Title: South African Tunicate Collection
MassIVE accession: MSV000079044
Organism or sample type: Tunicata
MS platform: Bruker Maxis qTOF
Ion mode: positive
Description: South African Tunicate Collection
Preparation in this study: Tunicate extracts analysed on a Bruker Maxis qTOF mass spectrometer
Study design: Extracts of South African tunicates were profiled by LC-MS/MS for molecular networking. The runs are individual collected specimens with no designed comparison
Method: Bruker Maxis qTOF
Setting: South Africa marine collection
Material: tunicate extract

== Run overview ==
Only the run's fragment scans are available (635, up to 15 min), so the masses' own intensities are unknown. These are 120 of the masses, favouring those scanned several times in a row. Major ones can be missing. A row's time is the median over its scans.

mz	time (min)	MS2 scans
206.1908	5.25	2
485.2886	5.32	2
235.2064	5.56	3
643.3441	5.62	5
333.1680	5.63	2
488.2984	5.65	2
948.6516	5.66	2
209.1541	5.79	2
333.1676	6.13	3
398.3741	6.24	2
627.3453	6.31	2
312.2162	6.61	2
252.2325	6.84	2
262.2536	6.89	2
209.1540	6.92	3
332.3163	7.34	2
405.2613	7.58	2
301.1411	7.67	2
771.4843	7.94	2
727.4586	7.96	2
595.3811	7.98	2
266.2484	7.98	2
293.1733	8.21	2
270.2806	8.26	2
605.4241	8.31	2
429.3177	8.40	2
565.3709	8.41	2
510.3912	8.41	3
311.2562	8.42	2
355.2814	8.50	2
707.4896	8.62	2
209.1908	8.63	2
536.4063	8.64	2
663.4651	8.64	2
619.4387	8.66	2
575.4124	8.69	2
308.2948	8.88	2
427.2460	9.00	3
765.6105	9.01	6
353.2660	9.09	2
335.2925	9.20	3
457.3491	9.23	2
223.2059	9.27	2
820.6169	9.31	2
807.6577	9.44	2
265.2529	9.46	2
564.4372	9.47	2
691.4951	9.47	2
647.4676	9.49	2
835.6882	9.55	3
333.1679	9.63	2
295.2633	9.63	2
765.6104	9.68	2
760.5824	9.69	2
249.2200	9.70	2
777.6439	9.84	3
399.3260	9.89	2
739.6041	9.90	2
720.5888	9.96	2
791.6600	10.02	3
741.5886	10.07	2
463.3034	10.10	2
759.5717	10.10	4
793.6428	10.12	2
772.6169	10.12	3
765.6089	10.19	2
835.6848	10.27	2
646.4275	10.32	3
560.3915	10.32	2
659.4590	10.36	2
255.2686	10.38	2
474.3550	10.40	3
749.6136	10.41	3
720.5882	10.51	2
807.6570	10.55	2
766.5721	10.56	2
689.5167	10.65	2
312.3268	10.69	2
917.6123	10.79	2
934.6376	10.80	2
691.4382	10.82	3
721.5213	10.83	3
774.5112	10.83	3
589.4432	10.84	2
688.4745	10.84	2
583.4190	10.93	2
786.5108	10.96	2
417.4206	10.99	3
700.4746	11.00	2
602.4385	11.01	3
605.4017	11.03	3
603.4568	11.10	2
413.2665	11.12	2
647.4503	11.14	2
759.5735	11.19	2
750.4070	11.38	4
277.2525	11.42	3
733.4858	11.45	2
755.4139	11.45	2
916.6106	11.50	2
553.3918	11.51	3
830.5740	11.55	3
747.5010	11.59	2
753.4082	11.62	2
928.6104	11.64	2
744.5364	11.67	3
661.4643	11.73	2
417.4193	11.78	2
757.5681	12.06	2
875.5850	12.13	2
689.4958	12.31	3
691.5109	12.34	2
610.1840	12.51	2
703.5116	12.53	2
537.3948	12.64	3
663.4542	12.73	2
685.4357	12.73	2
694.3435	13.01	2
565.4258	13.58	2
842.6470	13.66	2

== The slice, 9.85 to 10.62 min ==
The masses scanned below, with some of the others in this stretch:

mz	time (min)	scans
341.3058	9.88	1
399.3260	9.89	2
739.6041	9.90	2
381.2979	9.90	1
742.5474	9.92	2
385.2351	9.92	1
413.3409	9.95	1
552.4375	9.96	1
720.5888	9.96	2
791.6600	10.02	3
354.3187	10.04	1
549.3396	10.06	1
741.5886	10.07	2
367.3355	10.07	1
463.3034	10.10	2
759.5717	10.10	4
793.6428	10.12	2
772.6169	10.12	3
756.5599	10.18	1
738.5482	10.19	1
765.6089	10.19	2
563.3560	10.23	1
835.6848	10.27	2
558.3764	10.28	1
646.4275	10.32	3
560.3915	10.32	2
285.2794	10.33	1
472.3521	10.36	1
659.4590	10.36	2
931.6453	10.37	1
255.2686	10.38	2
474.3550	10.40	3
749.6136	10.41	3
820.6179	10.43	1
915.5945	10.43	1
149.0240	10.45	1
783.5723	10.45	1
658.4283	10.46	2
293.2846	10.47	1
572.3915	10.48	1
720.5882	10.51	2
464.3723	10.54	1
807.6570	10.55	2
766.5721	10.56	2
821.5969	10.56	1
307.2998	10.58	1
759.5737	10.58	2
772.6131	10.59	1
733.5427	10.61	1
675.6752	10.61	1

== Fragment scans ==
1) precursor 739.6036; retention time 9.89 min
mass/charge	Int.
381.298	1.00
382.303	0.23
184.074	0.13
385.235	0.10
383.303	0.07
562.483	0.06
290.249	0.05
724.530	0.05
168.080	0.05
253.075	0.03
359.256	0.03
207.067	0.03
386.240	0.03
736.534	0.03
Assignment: Ion formula C42H84NaO8+; adduct and structure open. Estimated probability 0.96.

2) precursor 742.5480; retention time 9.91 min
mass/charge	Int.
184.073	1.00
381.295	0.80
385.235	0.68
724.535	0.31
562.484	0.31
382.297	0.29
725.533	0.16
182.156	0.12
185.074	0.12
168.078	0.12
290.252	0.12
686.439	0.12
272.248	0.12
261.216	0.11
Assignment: Mass differences fit H2O to 724.535, C6H12O6 to 562.484.

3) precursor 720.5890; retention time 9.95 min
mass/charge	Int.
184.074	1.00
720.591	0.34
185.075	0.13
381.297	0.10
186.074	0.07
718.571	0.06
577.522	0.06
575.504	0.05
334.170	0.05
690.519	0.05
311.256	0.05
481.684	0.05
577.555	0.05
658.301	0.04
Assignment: [M+H]+ of PC O-32:0, C40H82NO7P (rule-based lipid annotation).
Peak formulas, by exact mass:
  184.074 C5H15NO4P+
  311.256 C19H35O3+
  575.504 C37H67O4+
  577.522 C37H69O4+
  577.555 C38H73O3+
  720.591 C40H83NO7P+ precursor

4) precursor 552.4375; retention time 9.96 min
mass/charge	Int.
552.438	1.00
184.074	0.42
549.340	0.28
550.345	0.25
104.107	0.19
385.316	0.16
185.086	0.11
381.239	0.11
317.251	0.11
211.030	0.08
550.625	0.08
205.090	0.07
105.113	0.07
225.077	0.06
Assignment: Small ions: 105.113 C3H13N4+, 104.107 C5H14NO+. Commonly read as 104.107 (choline), though other structures fit.

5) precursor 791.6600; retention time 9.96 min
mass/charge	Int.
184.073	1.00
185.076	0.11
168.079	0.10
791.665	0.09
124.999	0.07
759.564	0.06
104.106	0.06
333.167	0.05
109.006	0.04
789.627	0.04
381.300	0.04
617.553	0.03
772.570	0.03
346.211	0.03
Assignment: Ion formula probably C44H92N2O7P+. A better scan would help confirm this. Estimated probability 0.61.
Peak formulas, by exact mass:
  104.106 C5H14NO+
  168.079 C5H15NO3P+
  184.073 C5H15NO4P+
  791.665 C44H92N2O7P+ precursor

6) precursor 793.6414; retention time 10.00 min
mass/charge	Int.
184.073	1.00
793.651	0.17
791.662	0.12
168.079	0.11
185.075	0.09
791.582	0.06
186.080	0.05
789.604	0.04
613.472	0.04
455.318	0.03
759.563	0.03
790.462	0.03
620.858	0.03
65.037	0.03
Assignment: Likely formula C43H86NO8P ([M+NH4]+, ion C43H90N2O8P+). Estimated probability 0.84. Likely class: Glycerophospholipids. A better scan would help confirm this.
Peak formulas, by exact mass:
  168.079 C5H15NO3P+
  184.073 C5H15NO4P+
  793.651 C43H90N2O8P+ precursor

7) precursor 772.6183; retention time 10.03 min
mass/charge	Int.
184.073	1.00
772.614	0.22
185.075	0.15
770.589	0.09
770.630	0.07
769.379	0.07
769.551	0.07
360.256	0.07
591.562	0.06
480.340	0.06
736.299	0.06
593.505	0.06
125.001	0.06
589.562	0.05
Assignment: ether phosphatidylcholine; PC O-36:2; C44H86NO7P; [M+H]+.
Peak formulas, by exact mass:
  125.001 C2H6O4P+
  184.073 C5H15NO4P+
  360.256 C22H34NO3+
  593.505 C37H70O3P+
  772.614 C44H87NO7P+ precursor

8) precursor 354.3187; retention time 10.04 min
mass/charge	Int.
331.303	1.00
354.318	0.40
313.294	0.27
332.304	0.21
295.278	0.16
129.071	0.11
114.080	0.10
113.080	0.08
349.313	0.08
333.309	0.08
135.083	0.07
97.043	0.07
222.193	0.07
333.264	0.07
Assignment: Small ions: 129.071 C10H9+.

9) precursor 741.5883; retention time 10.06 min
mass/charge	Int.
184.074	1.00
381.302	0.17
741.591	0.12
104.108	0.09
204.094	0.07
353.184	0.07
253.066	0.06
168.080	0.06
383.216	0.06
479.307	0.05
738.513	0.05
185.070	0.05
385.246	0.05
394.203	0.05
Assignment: Ion formula probably C42H82N2O6P+. Estimated probability 0.83.
Peak formulas, by exact mass:
  104.108 C5H14NO+
  184.074 C5H15NO4P+
  385.246 C16H38N2O6P+
  741.591 C42H82N2O6P+ precursor

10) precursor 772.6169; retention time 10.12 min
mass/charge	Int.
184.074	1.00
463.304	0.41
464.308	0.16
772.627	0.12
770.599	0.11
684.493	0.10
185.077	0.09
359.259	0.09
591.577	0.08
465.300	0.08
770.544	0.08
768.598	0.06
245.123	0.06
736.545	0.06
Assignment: Level 3: PC O-36:2 | C44H86NO7P | [M+H]+.
Peak formulas, by exact mass:
  184.074 C5H15NO4P+
  359.259 C23H35O3+
  465.300 C23H46O7P+
  772.627 C44H87NO7P+ precursor

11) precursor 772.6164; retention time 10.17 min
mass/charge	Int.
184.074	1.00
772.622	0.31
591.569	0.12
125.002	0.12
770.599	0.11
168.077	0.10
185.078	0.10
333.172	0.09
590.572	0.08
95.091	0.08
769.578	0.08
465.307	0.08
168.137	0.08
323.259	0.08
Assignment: Likely the lipid PC O-36:2 (C44H86NO7P, [M+H]+). Estimated probability 0.74.
Peak formulas, by exact mass:
  168.077 C5H15NO3P+
  184.074 C5H15NO4P+
  323.259 C20H35O3+
  590.572 C42H72N+
  772.622 C44H87NO7P+ precursor

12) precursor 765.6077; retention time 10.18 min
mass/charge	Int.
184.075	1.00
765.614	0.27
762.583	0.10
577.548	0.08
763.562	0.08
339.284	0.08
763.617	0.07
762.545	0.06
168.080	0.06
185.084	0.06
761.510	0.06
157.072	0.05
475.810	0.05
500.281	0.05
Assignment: Tentatively the lipid PC 33:0 (C41H82NO8P, [M+NH4]+). Estimated probability 0.65.

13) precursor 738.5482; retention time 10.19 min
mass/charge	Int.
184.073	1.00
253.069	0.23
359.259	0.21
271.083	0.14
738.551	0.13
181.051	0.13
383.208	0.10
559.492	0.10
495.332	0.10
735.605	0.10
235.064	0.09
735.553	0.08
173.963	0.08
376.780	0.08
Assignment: Tentatively the lipid PC O-34:5 (C42H76NO7P, [M+H]+). A better scan would help confirm this. Estimated probability 0.67.
Peak formulas, by exact mass:
  181.051 C9H9O4+
  184.073 C5H15NO4P+
  359.259 C23H35O3+
  738.551 C42H77NO7P+ precursor

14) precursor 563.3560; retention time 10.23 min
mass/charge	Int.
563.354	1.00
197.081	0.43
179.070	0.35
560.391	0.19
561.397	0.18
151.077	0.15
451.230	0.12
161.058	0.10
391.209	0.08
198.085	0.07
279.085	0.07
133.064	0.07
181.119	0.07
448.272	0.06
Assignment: Ion formula probably C30H52NaO8+. Estimated probability 0.63.
Peak formulas, by exact mass:
  133.064 C7H10NaO+
  161.058 C8H10NaO2+
  179.070 C10H11O3+
  181.119 C9H18NaO2+
  197.081 C10H13O4+
  391.209 C20H32NaO6+
  451.230 C22H36NaO8+
  563.354 C30H52NaO8+ precursor

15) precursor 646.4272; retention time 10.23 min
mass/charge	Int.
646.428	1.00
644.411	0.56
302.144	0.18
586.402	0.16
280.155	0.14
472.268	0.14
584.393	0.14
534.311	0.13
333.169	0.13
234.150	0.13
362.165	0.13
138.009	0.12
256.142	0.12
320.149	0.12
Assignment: Ion formula probably C35H61NNaO8+. A better scan would help confirm this.

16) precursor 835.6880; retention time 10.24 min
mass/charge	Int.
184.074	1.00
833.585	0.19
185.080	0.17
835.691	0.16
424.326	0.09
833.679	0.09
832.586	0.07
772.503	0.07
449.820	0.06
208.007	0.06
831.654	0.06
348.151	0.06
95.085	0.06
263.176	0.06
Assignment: Ion formula C46H96N2O8P+; adduct and structure open. Estimated probability 0.93.
Peak formulas, by exact mass:
  95.085 C7H11+
  184.074 C5H15NO4P+
  185.080 C9H13O4+
  835.691 C46H96N2O8P+ precursor

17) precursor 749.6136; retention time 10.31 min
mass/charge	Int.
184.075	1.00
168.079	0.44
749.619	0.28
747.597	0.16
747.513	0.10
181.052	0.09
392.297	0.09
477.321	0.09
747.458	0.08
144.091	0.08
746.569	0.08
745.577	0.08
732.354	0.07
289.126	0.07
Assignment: Tentatively the lipid PC O-33:1 (C41H82NO7P, [M+NH4]+). Estimated probability 0.65.
Peak formulas, by exact mass:
  168.079 C5H15NO3P+
  392.297 C27H38NO+
  749.619 C41H86N2O7P+ precursor

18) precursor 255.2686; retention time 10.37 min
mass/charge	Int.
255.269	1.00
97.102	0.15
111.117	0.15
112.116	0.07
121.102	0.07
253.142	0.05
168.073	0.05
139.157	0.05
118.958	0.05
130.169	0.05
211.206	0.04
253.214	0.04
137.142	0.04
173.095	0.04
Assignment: Ion formula probably C17H35O+. A better scan would help confirm this.

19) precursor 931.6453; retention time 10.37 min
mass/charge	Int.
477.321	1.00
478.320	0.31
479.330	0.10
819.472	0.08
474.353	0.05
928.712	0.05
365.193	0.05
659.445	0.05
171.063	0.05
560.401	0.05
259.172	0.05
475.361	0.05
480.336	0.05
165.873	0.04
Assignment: Ion formula probably C52H92NaO12+. Estimated probability 0.66.
Peak formulas, by exact mass:
  171.063 C6H12NaO4+
  259.172 C17H23O2+

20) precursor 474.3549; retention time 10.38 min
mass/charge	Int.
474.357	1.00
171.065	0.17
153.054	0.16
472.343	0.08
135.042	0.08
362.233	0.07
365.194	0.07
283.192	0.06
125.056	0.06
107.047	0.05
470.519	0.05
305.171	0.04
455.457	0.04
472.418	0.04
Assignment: Ion formula probably C29H48NO4+. A better scan would help confirm this.

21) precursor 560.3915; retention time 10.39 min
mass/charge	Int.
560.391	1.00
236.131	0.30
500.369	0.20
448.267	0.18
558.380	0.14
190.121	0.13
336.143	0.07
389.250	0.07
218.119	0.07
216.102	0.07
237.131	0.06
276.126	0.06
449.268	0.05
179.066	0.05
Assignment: Likely formula C31H55NO6 ([M+Na]+, ion C31H55NNaO6+). Estimated probability 0.74.
Peak formulas, by exact mass:
  190.121 C10H17NNaO+
  216.102 C13H14NO2+
  218.119 C13H16NO2+
  276.126 C15H18NO4+
  336.143 C15H23NNaO6+
  448.267 C23H39NNaO6+
  500.369 C29H51NNaO4+ (C2H4O2 lost)
  560.391 C31H55NNaO6+ precursor

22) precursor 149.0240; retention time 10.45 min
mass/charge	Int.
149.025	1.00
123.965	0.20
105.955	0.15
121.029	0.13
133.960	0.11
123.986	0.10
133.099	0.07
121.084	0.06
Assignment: Likely inorganic or metal-containing ion. Estimated probability 0.80.

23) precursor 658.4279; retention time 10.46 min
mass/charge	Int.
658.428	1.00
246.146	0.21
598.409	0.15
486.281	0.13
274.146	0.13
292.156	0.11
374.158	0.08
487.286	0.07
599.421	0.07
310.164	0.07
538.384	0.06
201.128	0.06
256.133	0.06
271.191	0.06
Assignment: Mass differences fit C2H4O2 to 598.409.

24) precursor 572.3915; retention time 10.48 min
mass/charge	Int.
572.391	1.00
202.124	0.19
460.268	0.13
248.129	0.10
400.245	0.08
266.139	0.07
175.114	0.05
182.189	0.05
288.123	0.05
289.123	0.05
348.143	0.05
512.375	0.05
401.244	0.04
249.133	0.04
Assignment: Mass differences fit C2H4O2 to 512.375. Formula candidates: C27H59NO9P+, score 0.10.

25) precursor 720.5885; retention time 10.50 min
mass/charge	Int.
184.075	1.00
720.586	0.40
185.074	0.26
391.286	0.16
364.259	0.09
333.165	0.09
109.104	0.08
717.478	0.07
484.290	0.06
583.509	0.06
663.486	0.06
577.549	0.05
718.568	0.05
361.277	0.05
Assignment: Level 3: PC O-32:0 | C40H82NO7P | [M+H]+. Only the total of carbons and double bonds is known.
Peak formulas, by exact mass:
  364.259 C18H39NO4P+
  391.286 C24H39O4+
  583.509 C39H67O3+
  720.586 C40H83NO7P+ precursor

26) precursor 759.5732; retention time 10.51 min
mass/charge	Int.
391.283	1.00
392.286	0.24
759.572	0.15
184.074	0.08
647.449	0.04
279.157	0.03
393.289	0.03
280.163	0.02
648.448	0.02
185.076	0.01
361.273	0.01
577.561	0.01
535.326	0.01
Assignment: Ion formula probably C44H80NaO8+. Estimated probability 0.78.
Peak formulas, by exact mass:
  647.449 C36H64NaO8+
  759.572 C44H80NaO8+ precursor

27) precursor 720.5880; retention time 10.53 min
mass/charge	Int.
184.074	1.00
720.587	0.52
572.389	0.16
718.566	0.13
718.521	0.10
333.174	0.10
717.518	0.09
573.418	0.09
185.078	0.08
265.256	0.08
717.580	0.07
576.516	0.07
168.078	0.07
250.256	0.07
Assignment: Lipid: PC O-32:0 (C40H82NO7P, [M+H]+).
Peak formulas, by exact mass:
  168.078 C5H15NO3P+
  184.074 C5H15NO4P+
  720.587 C40H83NO7P+ precursor

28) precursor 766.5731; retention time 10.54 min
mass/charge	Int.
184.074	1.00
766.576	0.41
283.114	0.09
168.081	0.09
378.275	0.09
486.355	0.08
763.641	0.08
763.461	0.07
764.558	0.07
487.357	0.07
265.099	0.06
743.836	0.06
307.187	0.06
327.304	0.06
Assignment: ether phosphatidylcholine; PC O-36:5; C44H80NO7P; [M+H]+.
Peak formulas, by exact mass:
  168.081 C12H10N+
  184.074 C5H15NO4P+
  283.114 C21H15O+
  327.304 C24H39+
  378.275 C19H41NO4P+
  487.357 C27H52O5P+
  766.576 C44H81NO7P+ precursor

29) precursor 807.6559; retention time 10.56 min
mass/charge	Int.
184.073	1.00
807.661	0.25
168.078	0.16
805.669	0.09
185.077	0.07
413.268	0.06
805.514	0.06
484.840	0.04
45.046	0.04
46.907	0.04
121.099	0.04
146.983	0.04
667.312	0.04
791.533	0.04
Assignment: Likely formula C44H88NO8P ([M+NH4]+, ion C44H92N2O8P+). Estimated probability 0.78.
Peak formulas, by exact mass:
  168.078 C5H15NO3P+
  184.073 C5H15NO4P+
  807.661 C44H92N2O8P+ precursor

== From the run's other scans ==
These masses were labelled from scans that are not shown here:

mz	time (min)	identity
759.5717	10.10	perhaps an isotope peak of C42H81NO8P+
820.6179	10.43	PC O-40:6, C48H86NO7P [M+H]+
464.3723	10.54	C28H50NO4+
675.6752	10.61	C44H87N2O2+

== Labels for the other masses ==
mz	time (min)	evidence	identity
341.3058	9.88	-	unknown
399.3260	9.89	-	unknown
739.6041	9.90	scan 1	C42H84NaO8+
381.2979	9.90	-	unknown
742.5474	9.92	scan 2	unknown
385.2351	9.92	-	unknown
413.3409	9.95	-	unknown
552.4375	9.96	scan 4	unknown
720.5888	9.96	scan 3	PC O-32:0, C40H82NO7P [M+H]+
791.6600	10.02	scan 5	tentatively C44H92N2O7P+
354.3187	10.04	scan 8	unknown
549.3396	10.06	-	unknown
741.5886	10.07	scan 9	tentatively C42H82N2O6P+
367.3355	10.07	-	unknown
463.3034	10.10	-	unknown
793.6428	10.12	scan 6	probably C43H86NO8P [M+NH4]+
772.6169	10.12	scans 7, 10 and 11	PC O-36:2, C44H86NO7P [M+H]+
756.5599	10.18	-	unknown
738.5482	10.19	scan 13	tentatively PC O-34:5, C42H76NO7P [M+H]+
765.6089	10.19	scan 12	tentatively PC 33:0, C41H82NO8P [M+NH4]+
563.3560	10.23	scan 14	tentatively C30H52NaO8+
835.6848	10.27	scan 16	C46H96N2O8P+
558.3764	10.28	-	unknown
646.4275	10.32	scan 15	tentatively C35H61NNaO8+
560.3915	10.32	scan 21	probably C31H55NO6 [M+Na]+
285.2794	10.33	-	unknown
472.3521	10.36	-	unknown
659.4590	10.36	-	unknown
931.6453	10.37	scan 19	tentatively C52H92NaO12+
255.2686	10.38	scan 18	tentatively C17H35O+
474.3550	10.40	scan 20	tentatively C29H48NO4+
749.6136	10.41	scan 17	tentatively PC O-33:1, C41H82NO7P [M+NH4]+
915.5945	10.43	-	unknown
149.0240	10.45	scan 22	probably an inorganic or metal-containing ion
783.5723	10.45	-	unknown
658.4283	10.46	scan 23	unknown
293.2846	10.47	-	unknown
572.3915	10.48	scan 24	unknown
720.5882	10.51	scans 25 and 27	PC O-32:0, C40H82NO7P [M+H]+
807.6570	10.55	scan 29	probably C44H88NO8P [M+NH4]+
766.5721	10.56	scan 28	PC O-36:5, C44H80NO7P [M+H]+
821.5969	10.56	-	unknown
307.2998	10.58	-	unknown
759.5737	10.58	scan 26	tentatively C44H80NaO8+
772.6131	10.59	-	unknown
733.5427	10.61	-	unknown